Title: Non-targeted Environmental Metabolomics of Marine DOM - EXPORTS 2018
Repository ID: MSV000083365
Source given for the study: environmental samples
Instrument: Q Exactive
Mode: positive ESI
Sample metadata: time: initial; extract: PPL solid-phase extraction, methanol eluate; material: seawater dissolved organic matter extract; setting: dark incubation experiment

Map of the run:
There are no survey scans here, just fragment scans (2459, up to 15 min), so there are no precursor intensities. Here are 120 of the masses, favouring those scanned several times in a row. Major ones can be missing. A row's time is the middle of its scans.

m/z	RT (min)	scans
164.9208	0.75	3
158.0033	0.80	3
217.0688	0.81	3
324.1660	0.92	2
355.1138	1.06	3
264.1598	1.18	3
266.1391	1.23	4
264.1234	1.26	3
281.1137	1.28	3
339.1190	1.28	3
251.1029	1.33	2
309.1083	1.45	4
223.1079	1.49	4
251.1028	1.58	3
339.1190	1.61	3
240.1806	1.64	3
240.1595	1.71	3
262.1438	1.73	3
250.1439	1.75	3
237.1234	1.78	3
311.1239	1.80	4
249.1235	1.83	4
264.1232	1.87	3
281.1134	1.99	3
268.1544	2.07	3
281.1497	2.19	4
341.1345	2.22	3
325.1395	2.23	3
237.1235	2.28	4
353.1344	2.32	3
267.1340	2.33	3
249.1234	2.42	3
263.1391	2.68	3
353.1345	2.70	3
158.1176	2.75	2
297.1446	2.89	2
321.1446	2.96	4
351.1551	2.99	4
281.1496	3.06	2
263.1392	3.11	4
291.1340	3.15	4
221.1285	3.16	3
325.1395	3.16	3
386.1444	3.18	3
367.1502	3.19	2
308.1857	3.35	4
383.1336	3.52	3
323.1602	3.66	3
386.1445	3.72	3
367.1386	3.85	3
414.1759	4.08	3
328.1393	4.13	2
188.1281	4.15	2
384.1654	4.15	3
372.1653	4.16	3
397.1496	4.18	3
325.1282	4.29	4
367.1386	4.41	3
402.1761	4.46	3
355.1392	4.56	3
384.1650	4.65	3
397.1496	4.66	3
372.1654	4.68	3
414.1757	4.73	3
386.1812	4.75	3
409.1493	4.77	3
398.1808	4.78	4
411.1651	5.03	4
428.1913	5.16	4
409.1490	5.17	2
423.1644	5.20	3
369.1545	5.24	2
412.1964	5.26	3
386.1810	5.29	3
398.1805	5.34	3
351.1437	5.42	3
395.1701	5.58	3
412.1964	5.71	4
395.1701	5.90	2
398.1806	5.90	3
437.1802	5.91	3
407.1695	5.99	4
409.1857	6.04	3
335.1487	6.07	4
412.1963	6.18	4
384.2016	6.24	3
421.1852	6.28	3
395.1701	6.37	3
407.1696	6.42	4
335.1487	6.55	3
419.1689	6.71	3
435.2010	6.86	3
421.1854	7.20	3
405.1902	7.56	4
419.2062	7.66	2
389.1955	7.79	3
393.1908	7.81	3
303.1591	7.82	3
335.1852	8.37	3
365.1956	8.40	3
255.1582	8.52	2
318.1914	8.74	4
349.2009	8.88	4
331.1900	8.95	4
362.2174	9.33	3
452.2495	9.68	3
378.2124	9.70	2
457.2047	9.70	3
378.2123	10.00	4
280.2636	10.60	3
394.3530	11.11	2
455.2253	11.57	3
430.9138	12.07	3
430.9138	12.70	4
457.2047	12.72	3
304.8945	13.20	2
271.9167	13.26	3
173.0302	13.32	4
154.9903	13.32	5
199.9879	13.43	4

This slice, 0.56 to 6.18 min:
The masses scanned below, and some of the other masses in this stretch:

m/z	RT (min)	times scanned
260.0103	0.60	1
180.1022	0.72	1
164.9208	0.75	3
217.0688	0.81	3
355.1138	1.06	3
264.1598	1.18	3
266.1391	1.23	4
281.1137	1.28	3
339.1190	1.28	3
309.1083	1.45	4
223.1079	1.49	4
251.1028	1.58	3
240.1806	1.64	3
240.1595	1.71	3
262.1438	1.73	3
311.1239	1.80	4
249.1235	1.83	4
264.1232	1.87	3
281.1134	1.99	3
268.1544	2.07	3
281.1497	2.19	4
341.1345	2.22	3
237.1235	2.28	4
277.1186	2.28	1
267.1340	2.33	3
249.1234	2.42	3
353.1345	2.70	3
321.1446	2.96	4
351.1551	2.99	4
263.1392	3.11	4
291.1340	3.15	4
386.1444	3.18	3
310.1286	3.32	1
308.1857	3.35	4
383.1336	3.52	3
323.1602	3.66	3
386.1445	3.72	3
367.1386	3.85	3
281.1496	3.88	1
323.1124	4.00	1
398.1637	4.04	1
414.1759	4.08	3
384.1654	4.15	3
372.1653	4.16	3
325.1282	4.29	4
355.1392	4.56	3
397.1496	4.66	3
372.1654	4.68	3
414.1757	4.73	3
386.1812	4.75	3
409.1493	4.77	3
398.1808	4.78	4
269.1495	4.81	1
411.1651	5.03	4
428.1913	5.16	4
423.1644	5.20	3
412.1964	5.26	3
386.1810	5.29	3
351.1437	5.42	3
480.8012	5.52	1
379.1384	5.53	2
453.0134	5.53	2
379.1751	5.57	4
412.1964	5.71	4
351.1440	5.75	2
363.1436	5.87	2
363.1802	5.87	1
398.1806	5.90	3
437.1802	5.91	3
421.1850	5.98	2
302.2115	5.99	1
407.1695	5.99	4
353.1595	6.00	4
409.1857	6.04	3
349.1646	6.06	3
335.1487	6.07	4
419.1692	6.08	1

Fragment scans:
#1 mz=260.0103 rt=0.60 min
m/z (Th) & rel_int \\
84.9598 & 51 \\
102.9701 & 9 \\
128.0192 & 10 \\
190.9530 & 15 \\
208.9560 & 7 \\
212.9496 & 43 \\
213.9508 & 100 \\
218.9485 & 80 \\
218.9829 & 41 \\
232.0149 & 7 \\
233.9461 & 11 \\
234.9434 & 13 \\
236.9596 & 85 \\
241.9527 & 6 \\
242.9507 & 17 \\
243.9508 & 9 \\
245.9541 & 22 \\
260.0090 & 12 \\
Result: Reads as inorganic or metal-containing ion.

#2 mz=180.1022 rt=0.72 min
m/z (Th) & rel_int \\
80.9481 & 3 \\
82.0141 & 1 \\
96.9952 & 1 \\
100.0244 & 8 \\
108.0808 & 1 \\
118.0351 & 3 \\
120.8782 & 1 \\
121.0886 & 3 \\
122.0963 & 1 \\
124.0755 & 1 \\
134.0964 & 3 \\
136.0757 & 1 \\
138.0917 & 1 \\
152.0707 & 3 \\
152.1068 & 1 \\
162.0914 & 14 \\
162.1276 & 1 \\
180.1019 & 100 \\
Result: Ion C10H14NO2+, likely [M+H]+ of C10H13NO2; structure open. This scan alone may not settle the call.
Structure candidates for C10H13NO2 [M+H]+, most likely first:
0.21 fusaric acid, CCCCc1ccc(C(=O)O)nc1
0.08 CC(O)=C1CC(=O)C2=C1CCCN2
0.71 not listed
Assigned peaks:
108.0808 C7H10N+ loss of C3H4O2
121.0886 C8H11N+•
122.0963 C8H12N+ loss of C2H2O2
124.0755 C7H10NO+ loss of C3H4O
134.0964 C9H12N+ loss of CH2O2
136.0757 C8H10NO+ loss of C2H4O
138.0917 C8H12NO+ loss of C2H2O
152.0707 C8H10NO2+ loss of C2H4
152.1068 C9H14NO+ loss of CO
162.0914 C10H12NO+ loss of H2O
180.1019 C10H14NO2+ (precursor)

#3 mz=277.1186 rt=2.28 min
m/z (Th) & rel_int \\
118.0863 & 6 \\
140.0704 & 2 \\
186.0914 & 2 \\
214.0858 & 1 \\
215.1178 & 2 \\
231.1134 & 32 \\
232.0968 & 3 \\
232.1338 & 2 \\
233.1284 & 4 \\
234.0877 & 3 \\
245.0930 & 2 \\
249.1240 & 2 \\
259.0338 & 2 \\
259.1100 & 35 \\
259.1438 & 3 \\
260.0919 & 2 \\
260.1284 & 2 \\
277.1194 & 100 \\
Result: Composition C14H17N2O4+; not identified further.
Assigned peaks:
118.0863 C5H12NO2+
140.0704 C7H10NO2+
186.0914 C12H12NO+ loss of C2H5NO3
214.0858 C13H12NO2+ loss of CH5NO2
215.1178 C13H15N2O+ loss of CH2O3
231.1134 C13H15N2O2+ loss of CH2O2
232.0968 C13H14NO3+ loss of CH3NO
233.1284 C13H17N2O2+ loss of CO2
245.0930 C13H13N2O3+ loss of CH4O
249.1240 C13H17N2O3+ loss of CO
260.0919 C14H14NO4+ loss of NH3
277.1194 C14H17N2O4+ (precursor)

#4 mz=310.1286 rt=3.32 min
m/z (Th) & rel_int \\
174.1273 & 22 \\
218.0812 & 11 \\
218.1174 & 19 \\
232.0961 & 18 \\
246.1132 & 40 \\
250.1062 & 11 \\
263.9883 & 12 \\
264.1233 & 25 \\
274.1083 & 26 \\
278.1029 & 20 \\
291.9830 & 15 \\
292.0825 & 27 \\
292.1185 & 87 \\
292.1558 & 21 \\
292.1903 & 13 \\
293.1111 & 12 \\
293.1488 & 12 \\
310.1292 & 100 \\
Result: Ion C15H20NO6+, likely [M+H]+ of C15H19NO6; structure open.
Assigned peaks:
174.1273 C12H16N+
218.0812 C12H12NO3+ loss of C3H8O3
218.1174 C13H16NO2+ loss of C2H4O4
232.0961 C13H14NO3+ loss of C2H6O3
246.1132 C14H16NO3+ loss of CH2O2 + H2O
264.1233 C14H18NO4+ loss of CH2O2
274.1083 C15H16NO4+ loss of 2 H2O
278.1029 C14H16NO5+ loss of CH4O
292.1185 C15H18NO5+ loss of H2O
310.1292 C15H20NO6+ (precursor)

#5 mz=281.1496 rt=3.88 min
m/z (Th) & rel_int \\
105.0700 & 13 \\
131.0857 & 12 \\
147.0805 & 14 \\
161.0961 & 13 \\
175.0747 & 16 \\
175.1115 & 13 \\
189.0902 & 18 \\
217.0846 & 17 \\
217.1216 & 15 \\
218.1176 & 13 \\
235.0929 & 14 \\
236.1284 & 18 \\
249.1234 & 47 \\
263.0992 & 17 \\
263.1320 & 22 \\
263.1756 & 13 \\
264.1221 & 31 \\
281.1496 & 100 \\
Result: Ion formula probably C14H21N2O4+.
Assigned peaks:
105.0700 C8H9+
131.0857 C10H11+
147.0805 C10H11O+
161.0961 C11H13O+
175.0747 C11H11O2+
175.1115 C12H15O+
189.0902 C12H13O2+ loss of C2H8N2O2
218.1176 C13H16NO2+ loss of CH5NO2
236.1284 C13H18NO3+ loss of CH3NO
249.1234 C13H17N2O3+ loss of CH4O
281.1496 C14H21N2O4+ (precursor)

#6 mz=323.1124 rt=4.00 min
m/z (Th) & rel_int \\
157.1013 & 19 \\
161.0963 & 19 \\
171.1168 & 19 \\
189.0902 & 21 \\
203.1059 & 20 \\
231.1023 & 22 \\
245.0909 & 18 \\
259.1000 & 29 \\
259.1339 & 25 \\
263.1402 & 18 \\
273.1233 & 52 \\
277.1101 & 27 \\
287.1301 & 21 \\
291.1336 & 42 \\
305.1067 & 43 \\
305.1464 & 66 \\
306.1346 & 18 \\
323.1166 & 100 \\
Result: Fragments with one fitting formula: 157.1013 C12H13+. Formula: undetermined. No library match.

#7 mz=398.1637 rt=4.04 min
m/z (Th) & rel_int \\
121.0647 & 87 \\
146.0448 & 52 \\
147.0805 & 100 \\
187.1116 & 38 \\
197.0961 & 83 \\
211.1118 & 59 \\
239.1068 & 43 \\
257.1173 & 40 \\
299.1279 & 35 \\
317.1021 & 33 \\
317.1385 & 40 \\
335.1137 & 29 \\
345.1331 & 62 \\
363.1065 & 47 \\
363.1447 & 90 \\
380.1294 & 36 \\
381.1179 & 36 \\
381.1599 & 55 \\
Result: Fragments with one fitting formula: 146.0448 C5H8NO4+, 121.0647 C8H9O+. Formula: undetermined. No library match.

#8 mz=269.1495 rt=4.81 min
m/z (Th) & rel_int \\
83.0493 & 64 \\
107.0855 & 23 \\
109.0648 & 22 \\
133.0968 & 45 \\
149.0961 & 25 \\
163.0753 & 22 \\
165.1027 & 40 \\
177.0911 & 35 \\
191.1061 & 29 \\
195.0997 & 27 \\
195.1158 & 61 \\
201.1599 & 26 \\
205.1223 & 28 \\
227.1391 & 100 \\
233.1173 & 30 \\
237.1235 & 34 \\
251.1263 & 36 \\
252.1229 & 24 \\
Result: Ion formula probably C13H21N2O4+. This ion alone may not settle the call.
Assigned peaks:
83.0493 C5H7O+
107.0855 C8H11+
109.0648 C7H9O+
133.0968 C5H13N2O2+
149.0961 C10H13O+
163.0753 C10H11O2+
165.1027 C9H13N2O+
177.0911 C11H13O2+ loss of C2H8N2O2
191.1061 C12H15O2+ loss of CH6N2O2
227.1391 C11H19N2O3+ loss of C2H2O
237.1235 C12H17N2O3+ loss of CH4O
252.1229 C13H18NO4+ loss of NH3

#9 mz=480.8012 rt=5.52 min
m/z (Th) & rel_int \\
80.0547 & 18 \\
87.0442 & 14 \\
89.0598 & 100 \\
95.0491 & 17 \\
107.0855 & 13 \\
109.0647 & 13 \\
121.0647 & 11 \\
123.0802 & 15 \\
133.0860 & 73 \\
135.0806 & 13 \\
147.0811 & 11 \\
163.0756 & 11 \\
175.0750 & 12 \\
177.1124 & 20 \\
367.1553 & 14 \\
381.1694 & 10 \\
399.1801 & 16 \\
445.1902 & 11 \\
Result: Fragments with one fitting formula: 135.0806 C9H11O+, 133.0860 C6H13O3+, 121.0647 C8H9O+, 109.0647 C7H9O+, 107.0855 C8H11+, 95.0491 C6H7O+, 89.0598 C4H9O2+, 87.0442 C4H7O2+. Commonly read as 133.0860 (polyethylene glycol unit), 89.0598 (polyethylene glycol unit), though other structures fit. Formula: undetermined. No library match.

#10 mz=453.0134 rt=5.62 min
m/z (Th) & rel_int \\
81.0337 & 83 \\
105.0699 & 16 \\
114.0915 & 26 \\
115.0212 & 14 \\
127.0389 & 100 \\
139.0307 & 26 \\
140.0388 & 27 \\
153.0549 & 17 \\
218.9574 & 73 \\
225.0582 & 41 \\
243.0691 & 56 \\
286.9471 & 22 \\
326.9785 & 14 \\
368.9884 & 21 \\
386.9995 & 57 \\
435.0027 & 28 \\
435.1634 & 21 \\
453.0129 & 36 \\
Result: Neutral losses: H2O to 435.0027. Fragments with one fitting formula: 153.0549 C8H9O3+, 127.0389 C6H7O3+, 114.0915 C6H12NO+, 105.0699 C8H9+, 81.0337 C5H5O+. Formula: undetermined. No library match.

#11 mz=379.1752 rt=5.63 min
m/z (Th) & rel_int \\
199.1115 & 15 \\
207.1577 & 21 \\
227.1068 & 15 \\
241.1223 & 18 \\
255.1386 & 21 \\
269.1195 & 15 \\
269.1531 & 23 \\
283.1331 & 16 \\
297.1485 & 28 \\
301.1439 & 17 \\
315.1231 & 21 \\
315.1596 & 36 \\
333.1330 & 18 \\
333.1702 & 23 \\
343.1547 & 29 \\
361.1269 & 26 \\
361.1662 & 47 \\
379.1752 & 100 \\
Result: Ion C20H27O7+, likely [M+H]+ of C20H26O7; structure open.
Assigned peaks:
199.1115 C14H15O+
227.1068 C15H15O2+
241.1223 C16H17O2+
255.1386 C17H19O2+
269.1531 C18H21O2+
283.1331 C18H19O3+
297.1485 C19H21O3+
301.1439 C18H21O4+ loss of C2H6O3
315.1231 C18H19O5+
315.1596 C19H23O4+ loss of CH2O2 + H2O
333.1330 C18H21O6+ loss of C2H6O
333.1702 C19H25O5+ loss of CH2O2
343.1547 C20H23O5+ loss of 2 H2O
379.1752 C20H27O7+ (precursor)

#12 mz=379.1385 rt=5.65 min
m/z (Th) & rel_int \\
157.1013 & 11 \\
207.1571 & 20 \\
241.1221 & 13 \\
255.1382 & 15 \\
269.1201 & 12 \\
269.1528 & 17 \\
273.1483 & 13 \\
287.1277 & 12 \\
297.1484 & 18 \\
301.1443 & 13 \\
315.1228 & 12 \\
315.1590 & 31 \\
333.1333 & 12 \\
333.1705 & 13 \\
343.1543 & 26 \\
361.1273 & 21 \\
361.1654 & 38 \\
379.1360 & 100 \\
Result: Neutral losses: H2O to 361.1273, CH2O2 to 333.1333, CH2O2 + H2O to 315.1228. Fragments with one fitting formula: 157.1013 C12H13+. Formula: undetermined. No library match.

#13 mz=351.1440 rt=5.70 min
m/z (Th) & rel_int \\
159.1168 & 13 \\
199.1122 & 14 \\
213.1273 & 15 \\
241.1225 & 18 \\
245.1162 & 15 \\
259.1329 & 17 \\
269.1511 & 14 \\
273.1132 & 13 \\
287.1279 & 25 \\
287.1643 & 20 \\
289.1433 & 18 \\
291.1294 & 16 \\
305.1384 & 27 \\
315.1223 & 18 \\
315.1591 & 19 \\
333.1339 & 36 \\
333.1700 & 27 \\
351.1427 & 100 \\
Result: Ion C18H23O7+, likely [M+H]+ of C18H22O7; structure open.
Assigned peaks:
159.1168 C12H15+
199.1122 C14H15O+
213.1273 C15H17O+
241.1225 C16H17O2+
259.1329 C16H19O3+ loss of C2H4O4
273.1132 C16H17O4+ loss of C2H6O3
287.1279 C17H19O4+ loss of CH2O2 + H2O
289.1433 C17H21O4+ loss of CH2O3
305.1384 C17H21O5+ loss of CH2O2
315.1223 C18H19O5+ loss of 2 H2O
333.1339 C18H21O6+ loss of H2O
351.1427 C18H23O7+ (precursor)

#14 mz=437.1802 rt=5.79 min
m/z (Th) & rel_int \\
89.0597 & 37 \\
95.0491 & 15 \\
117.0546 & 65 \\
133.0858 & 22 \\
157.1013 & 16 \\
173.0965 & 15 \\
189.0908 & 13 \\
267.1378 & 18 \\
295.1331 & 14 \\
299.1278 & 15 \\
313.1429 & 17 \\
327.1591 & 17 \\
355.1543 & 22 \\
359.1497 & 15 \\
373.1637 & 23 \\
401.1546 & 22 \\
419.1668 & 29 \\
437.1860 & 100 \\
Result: Neutral losses: CH2O2 + H2O to 373.1637. Fragments with one fitting formula: 157.1013 C12H13+, 133.0858 C6H13O3+, 117.0546 C5H9O3+, 95.0491 C6H7O+, 89.0597 C4H9O2+. Commonly read as 133.0858 (polyethylene glycol unit), 89.0597 (polyethylene glycol unit), though other structures fit. Formula: undetermined. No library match.

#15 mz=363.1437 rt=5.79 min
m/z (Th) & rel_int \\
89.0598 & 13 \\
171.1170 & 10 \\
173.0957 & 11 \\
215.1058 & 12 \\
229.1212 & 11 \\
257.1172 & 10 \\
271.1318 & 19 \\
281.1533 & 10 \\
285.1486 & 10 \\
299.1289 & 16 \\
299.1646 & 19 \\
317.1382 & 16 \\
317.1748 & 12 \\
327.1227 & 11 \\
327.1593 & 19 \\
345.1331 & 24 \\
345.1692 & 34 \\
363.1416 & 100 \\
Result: Neutral losses: H2O to 345.1331, 2 H2O to 327.1227, CH2O2 to 317.1382. Fragments with one fitting formula: 173.0957 C12H13O+, 171.1170 C13H15+, 89.0598 C4H9O2+. Commonly read as 89.0598 (polyethylene glycol unit), though other structures fit. Formula: undetermined. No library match.

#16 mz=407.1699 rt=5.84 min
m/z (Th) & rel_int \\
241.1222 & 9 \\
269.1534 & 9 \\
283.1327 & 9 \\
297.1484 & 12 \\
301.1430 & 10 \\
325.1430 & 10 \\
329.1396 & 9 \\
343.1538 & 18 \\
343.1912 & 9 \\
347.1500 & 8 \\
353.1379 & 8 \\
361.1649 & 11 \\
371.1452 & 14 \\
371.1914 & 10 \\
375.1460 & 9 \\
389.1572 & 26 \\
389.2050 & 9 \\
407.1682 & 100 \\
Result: Ion C21H27O8+, likely [M+H]+ of C21H26O8; structure open.
Assigned peaks:
241.1222 C16H17O2+
269.1534 C18H21O2+
283.1327 C18H19O3+
297.1484 C19H21O3+
301.1430 C18H21O4+
325.1430 C20H21O4+
343.1538 C20H23O5+ loss of CH2O2 + H2O
347.1500 C19H23O6+ loss of C2H4O2
353.1379 C21H21O5+ loss of 3 H2O
361.1649 C20H25O6+ loss of CH2O2
407.1682 C21H27O8+ (precursor)

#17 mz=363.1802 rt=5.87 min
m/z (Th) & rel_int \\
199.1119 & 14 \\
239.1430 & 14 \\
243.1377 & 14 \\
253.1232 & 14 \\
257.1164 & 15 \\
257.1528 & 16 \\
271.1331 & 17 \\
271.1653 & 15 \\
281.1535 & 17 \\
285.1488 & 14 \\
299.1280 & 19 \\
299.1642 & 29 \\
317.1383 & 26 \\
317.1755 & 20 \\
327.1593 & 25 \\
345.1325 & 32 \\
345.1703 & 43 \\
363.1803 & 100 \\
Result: Ion C20H27O6+, likely [M+H]+ of C20H26O6; structure open.
Assigned peaks:
199.1119 C14H15O+
239.1430 C17H19O+
243.1377 C16H19O2+
253.1232 C17H17O2+
257.1164 C16H17O3+
257.1528 C17H21O2+
271.1331 C17H19O3+ loss of C3H8O3
281.1535 C19H21O2+
285.1488 C18H21O3+ loss of C2H6O3
299.1280 C18H19O4+
299.1642 C19H23O3+ loss of CH2O2 + H2O
317.1383 C18H21O5+ loss of C2H6O
317.1755 C19H25O4+ loss of CH2O2
327.1593 C20H23O4+ loss of 2 H2O
345.1703 C20H25O5+ loss of H2O
363.1803 C20H27O6+ (precursor)

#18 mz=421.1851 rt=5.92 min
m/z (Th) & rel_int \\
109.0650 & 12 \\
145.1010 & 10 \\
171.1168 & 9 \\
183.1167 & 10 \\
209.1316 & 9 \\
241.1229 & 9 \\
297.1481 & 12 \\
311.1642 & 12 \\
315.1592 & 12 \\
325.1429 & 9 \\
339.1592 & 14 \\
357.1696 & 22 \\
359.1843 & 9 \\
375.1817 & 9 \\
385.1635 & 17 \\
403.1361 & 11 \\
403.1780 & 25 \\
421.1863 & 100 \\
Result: Ion C22H29O8+, likely [M+H]+ of C22H28O8; structure open.
Assigned peaks:
109.0650 C7H9O+
145.1010 C11H13+
171.1168 C13H15+
183.1167 C14H15+
209.1316 C16H17+
241.1229 C16H17O2+
297.1481 C19H21O3+
311.1642 C20H23O3+
315.1592 C19H23O4+
325.1429 C20H21O4+
339.1592 C21H23O4+
357.1696 C21H25O5+ loss of CH2O2 + H2O
421.1863 C22H29O8+ (precursor)

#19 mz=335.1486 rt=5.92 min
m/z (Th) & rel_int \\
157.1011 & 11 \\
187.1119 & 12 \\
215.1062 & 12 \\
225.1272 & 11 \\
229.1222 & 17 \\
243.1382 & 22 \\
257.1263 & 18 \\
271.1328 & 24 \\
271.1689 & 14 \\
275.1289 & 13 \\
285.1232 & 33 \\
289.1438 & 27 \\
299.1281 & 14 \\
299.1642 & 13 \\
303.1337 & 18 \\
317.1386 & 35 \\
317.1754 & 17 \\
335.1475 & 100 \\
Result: Ion C18H23O6+, likely [M+H]+ of C18H22O6; structure open.
Assigned peaks:
157.1011 C12H13+
187.1119 C13H15O+
215.1062 C14H15O2+
225.1272 C16H17O+
229.1222 C15H17O2+
243.1382 C16H19O2+ loss of C2H4O4
271.1328 C17H19O3+ loss of CH2O2 + H2O
275.1289 C16H19O4+ loss of C2H4O2
289.1438 C17H21O4+ loss of CH2O2
299.1281 C18H19O4+ loss of 2 H2O
317.1386 C18H21O5+ loss of H2O
335.1475 C18H23O6+ (precursor)

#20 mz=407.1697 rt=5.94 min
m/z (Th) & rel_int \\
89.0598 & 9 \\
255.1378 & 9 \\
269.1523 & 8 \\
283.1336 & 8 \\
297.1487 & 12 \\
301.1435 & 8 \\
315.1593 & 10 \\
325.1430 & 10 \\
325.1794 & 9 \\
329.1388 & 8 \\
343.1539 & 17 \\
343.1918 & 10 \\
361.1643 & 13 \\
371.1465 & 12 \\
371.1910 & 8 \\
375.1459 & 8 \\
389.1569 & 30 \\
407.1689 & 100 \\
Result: Ion C21H27O8+, likely [M+H]+ of C21H26O8; structure open.
Assigned peaks:
89.0598 C4H9O2+
255.1378 C17H19O2+
283.1336 C18H19O3+
297.1487 C19H21O3+
301.1435 C18H21O4+
315.1593 C19H23O4+ loss of C2H4O4
325.1430 C20H21O4+
329.1388 C19H21O5+ loss of C2H6O3
343.1539 C20H23O5+ loss of CH2O2 + H2O
361.1643 C20H25O6+ loss of CH2O2
407.1689 C21H27O8+ (precursor)

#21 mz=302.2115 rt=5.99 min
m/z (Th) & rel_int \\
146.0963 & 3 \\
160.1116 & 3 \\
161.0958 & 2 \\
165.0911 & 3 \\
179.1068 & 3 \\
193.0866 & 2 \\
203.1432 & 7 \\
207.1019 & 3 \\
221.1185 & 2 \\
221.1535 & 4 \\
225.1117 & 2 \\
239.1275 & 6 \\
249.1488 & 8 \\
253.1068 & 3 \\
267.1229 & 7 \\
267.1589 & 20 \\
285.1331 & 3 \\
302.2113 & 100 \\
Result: Fragments with one fitting formula: 165.0911 C10H13O2+, 161.0958 C11H13O+, 146.0963 C10H12N+. Formula: undetermined. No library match.

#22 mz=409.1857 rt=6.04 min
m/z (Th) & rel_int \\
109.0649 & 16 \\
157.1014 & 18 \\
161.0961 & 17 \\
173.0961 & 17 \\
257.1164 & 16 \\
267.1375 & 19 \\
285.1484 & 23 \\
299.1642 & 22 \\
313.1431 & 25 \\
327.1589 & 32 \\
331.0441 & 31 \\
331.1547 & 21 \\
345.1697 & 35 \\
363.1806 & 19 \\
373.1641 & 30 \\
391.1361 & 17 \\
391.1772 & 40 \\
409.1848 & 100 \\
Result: Ion C21H29O8+, likely [M+H]+ of C21H28O8; structure open. Class: Prenol lipids.
Structure candidates for C21H28O8 [M+H]+, most likely first:
0.06 COC1=CC(=O)C2CC3OC(=O)CC4C(C)(O)C(OC)C(O)C(C2(C)C1=O)C34C
0.05 COC1=C(C)C2(O)CC(=O)OC3CC4C(C)C(O)C(O)C(=O)C4(C)C(C1=O)C32C (in silico)
0.89 not listed
Assigned peaks:
109.0649 C7H9O+
157.1014 C12H13+
161.0961 C11H13O+
173.0961 C12H13O+
257.1164 C16H17O3+
267.1375 C18H19O2+
285.1484 C18H21O3+
299.1642 C19H23O3+
313.1431 C19H21O4+
327.1589 C20H23O4+
331.1547 C19H23O5+ loss of C2H6O3
345.1697 C20H25O5+ loss of CH2O2 + H2O
363.1806 C20H27O6+ loss of CH2O2
373.1641 C21H25O6+ loss of 2 H2O
409.1848 C21H29O8+ (precursor)

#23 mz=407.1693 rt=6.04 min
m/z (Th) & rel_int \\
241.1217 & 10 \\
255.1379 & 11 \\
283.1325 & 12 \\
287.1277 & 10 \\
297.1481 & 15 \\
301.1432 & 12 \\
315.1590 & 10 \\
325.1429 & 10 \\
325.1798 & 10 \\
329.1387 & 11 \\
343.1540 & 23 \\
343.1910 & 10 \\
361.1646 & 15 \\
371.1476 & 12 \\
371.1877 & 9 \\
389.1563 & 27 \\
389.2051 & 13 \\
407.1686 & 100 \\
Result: Ion C21H27O8+, likely [M+H]+ of C21H26O8; structure open.
Assigned peaks:
241.1217 C16H17O2+
255.1379 C17H19O2+
283.1325 C18H19O3+
287.1277 C17H19O4+
297.1481 C19H21O3+
301.1432 C18H21O4+
315.1590 C19H23O4+ loss of C2H4O4
325.1429 C20H21O4+
329.1387 C19H21O5+ loss of C2H6O3
343.1540 C20H23O5+ loss of CH2O2 + H2O
361.1646 C20H25O6+ loss of CH2O2
407.1686 C21H27O8+ (precursor)

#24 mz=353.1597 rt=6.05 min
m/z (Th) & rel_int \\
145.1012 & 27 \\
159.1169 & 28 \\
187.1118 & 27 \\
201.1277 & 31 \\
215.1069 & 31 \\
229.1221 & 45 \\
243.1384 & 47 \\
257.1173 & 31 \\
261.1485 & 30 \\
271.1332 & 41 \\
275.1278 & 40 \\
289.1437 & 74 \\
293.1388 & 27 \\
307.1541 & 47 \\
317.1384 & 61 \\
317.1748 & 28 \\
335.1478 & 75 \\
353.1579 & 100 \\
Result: Ion C18H25O7+, likely [M+H]+ of C18H24O7; structure open.
Assigned peaks:
145.1012 C11H13+
159.1169 C12H15+
187.1118 C13H15O+
201.1277 C14H17O+
215.1069 C14H15O2+
229.1221 C15H17O2+
243.1384 C16H19O2+
257.1173 C16H17O3+
261.1485 C16H21O3+ loss of C2H4O4
271.1332 C17H19O3+
275.1278 C16H19O4+ loss of C2H6O3
289.1437 C17H21O4+ loss of CH2O2 + H2O
293.1388 C16H21O5+ loss of C2H4O2
307.1541 C17H23O5+ loss of CH2O2
317.1384 C18H21O5+ loss of 2 H2O
353.1579 C18H25O7+ (precursor)

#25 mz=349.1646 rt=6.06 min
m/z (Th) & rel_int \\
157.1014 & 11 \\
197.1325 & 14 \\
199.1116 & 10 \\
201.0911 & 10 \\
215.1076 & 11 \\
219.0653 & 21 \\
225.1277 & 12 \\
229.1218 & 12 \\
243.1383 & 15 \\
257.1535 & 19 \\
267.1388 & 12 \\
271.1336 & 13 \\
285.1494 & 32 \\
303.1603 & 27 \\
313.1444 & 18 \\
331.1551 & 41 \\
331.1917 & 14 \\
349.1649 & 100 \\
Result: Ion C19H25O6+, likely [M+H]+ of C19H24O6; structure open.
Assigned peaks:
157.1014 C12H13+
197.1325 C15H17+
199.1116 C14H15O+
201.0911 C13H13O2+
215.1076 C14H15O2+
219.0653 C12H11O4+
225.1277 C16H17O+
229.1218 C15H17O2+
243.1383 C16H19O2+
257.1535 C17H21O2+ loss of C2H4O4
267.1388 C18H19O2+
271.1336 C17H19O3+ loss of C2H6O3
285.1494 C18H21O3+ loss of CH2O2 + H2O
313.1444 C19H21O4+ loss of 2 H2O
331.1551 C19H23O5+ loss of H2O
349.1649 C19H25O6+ (precursor)

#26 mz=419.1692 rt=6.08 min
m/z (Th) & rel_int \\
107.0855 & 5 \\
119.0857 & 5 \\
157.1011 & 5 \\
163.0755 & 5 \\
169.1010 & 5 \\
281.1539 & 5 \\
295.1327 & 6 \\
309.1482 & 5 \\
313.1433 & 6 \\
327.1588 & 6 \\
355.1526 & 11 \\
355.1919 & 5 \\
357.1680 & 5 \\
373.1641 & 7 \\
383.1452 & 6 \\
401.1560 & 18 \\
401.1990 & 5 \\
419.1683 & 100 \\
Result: Ion formula probably C22H27O8+.
Assigned peaks:
107.0855 C8H11+
119.0857 C9H11+
157.1011 C12H13+
163.0755 C10H11O2+
169.1010 C13H13+
281.1539 C19H21O2+
295.1327 C19H19O3+
309.1482 C20H21O3+
313.1433 C19H21O4+
327.1588 C20H23O4+ loss of C2H4O4
373.1641 C21H25O6+ loss of CH2O2
419.1683 C22H27O8+ (precursor)

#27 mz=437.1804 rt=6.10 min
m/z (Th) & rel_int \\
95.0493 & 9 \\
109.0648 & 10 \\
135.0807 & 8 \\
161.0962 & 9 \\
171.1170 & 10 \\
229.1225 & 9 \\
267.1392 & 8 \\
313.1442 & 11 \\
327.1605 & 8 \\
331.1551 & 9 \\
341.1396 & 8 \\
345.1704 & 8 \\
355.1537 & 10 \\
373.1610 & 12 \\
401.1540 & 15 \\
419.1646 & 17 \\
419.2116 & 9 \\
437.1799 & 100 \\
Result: Ion formula probably C22H29O9+.
Structure candidates for C22H28O9 [M+H]+, most likely first:
0.20 holocanthone, CC(=O)OC1C(=O)OC2CC3C(C)=CC(=O)C(O)C3(C)C3C4(O)OCC23C1C(C)C4O
0.80 not listed
Assigned peaks:
95.0493 C6H7O+
109.0648 C7H9O+
135.0807 C9H11O+
161.0962 C11H13O+
171.1170 C13H15+
229.1225 C15H17O2+
313.1442 C19H21O4+
331.1551 C19H23O5+
345.1704 C20H25O5+ loss of C2H4O4
355.1537 C21H23O5+
437.1799 C22H29O9+ (precursor)

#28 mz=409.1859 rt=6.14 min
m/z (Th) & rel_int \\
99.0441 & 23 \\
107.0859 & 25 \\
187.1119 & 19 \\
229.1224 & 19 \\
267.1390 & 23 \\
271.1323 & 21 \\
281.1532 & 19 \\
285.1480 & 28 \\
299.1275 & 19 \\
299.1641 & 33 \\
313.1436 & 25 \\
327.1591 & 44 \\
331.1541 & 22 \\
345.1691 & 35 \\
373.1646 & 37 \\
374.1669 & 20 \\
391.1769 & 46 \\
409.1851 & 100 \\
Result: Ion C21H29O8+, likely [M+H]+ of C21H28O8; structure open.
Assigned peaks:
99.0441 C5H7O2+
107.0859 C8H11+
187.1119 C13H15O+
229.1224 C15H17O2+
267.1390 C18H19O2+
271.1323 C17H19O3+
281.1532 C19H21O2+
285.1480 C18H21O3+
299.1275 C18H19O4+
299.1641 C19H23O3+
313.1436 C19H21O4+
327.1591 C20H23O4+
331.1541 C19H23O5+ loss of C2H6O3
345.1691 C20H25O5+ loss of CH2O2 + H2O
373.1646 C21H25O6+ loss of 2 H2O
409.1851 C21H29O8+ (precursor)

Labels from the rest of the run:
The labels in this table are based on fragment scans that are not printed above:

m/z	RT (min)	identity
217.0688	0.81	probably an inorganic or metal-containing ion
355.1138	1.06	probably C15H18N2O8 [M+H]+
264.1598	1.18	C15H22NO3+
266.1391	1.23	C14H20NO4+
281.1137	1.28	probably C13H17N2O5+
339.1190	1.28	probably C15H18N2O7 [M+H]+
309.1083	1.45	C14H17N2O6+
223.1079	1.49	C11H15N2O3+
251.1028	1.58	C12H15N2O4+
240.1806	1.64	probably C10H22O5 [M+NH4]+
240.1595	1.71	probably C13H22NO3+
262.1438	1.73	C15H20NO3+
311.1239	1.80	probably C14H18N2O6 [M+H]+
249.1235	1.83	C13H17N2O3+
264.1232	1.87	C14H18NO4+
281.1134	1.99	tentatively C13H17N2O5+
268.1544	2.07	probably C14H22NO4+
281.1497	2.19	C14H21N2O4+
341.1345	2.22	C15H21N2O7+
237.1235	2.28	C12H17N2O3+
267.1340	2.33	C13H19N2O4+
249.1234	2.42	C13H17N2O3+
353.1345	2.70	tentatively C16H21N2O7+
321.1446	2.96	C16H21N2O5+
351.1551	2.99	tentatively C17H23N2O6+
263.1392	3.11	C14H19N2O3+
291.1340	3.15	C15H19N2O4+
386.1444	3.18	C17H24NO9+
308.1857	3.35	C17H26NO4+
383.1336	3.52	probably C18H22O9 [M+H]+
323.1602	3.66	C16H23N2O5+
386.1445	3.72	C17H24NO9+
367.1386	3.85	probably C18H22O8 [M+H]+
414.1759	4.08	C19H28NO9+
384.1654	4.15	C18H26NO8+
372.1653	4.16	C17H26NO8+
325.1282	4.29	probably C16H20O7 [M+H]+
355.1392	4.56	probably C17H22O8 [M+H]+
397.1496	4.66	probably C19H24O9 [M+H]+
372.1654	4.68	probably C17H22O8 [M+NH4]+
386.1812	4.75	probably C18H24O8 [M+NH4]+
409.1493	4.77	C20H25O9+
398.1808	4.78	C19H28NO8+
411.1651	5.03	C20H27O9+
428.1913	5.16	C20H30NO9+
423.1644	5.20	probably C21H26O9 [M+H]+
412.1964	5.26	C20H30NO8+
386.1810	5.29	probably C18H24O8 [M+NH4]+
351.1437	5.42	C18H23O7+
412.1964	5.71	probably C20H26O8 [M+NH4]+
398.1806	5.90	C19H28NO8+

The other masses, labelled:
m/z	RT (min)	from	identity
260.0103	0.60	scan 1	probably an inorganic or metal-containing ion
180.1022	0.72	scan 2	probably C10H13NO2 [M+H]+
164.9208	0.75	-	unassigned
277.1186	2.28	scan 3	C14H17N2O4+
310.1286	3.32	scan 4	probably C15H19NO6 [M+H]+
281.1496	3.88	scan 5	tentatively C14H21N2O4+
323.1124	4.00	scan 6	unassigned
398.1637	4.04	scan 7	unassigned
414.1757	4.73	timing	probably [M+NH4]+ of the molecule that gives 397.1496 (C19H24O9)
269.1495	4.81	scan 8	tentatively C13H21N2O4+
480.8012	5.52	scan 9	unassigned
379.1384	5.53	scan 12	unassigned
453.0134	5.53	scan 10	unassigned
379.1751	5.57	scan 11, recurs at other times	probably C20H26O7 [M+H]+ (perhaps background, or a peak's tail)
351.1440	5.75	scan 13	probably C18H22O7 [M+H]+
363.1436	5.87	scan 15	unassigned
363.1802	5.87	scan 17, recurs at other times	probably C20H26O6 [M+H]+ (perhaps background, or a peak's tail)
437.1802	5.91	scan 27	tentatively C22H29O9+
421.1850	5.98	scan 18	probably C22H28O8 [M+H]+
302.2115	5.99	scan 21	unassigned
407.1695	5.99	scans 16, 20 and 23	probably C21H26O8 [M+H]+
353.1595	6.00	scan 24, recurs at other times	probably C18H24O7 [M+H]+ (perhaps background, or a peak's tail)
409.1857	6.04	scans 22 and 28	probably C21H28O8 [M+H]+
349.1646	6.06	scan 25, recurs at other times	probably C19H24O6 [M+H]+ (perhaps background, or a peak's tail)
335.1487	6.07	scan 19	probably C18H22O6 [M+H]+
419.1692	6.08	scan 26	tentatively C22H27O8+

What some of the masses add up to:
- At 4.66 min, 2 masses probably come from one molecule, C19H24O9: 397.1496 [M+H]+ and 414.1757 [M+NH4]+.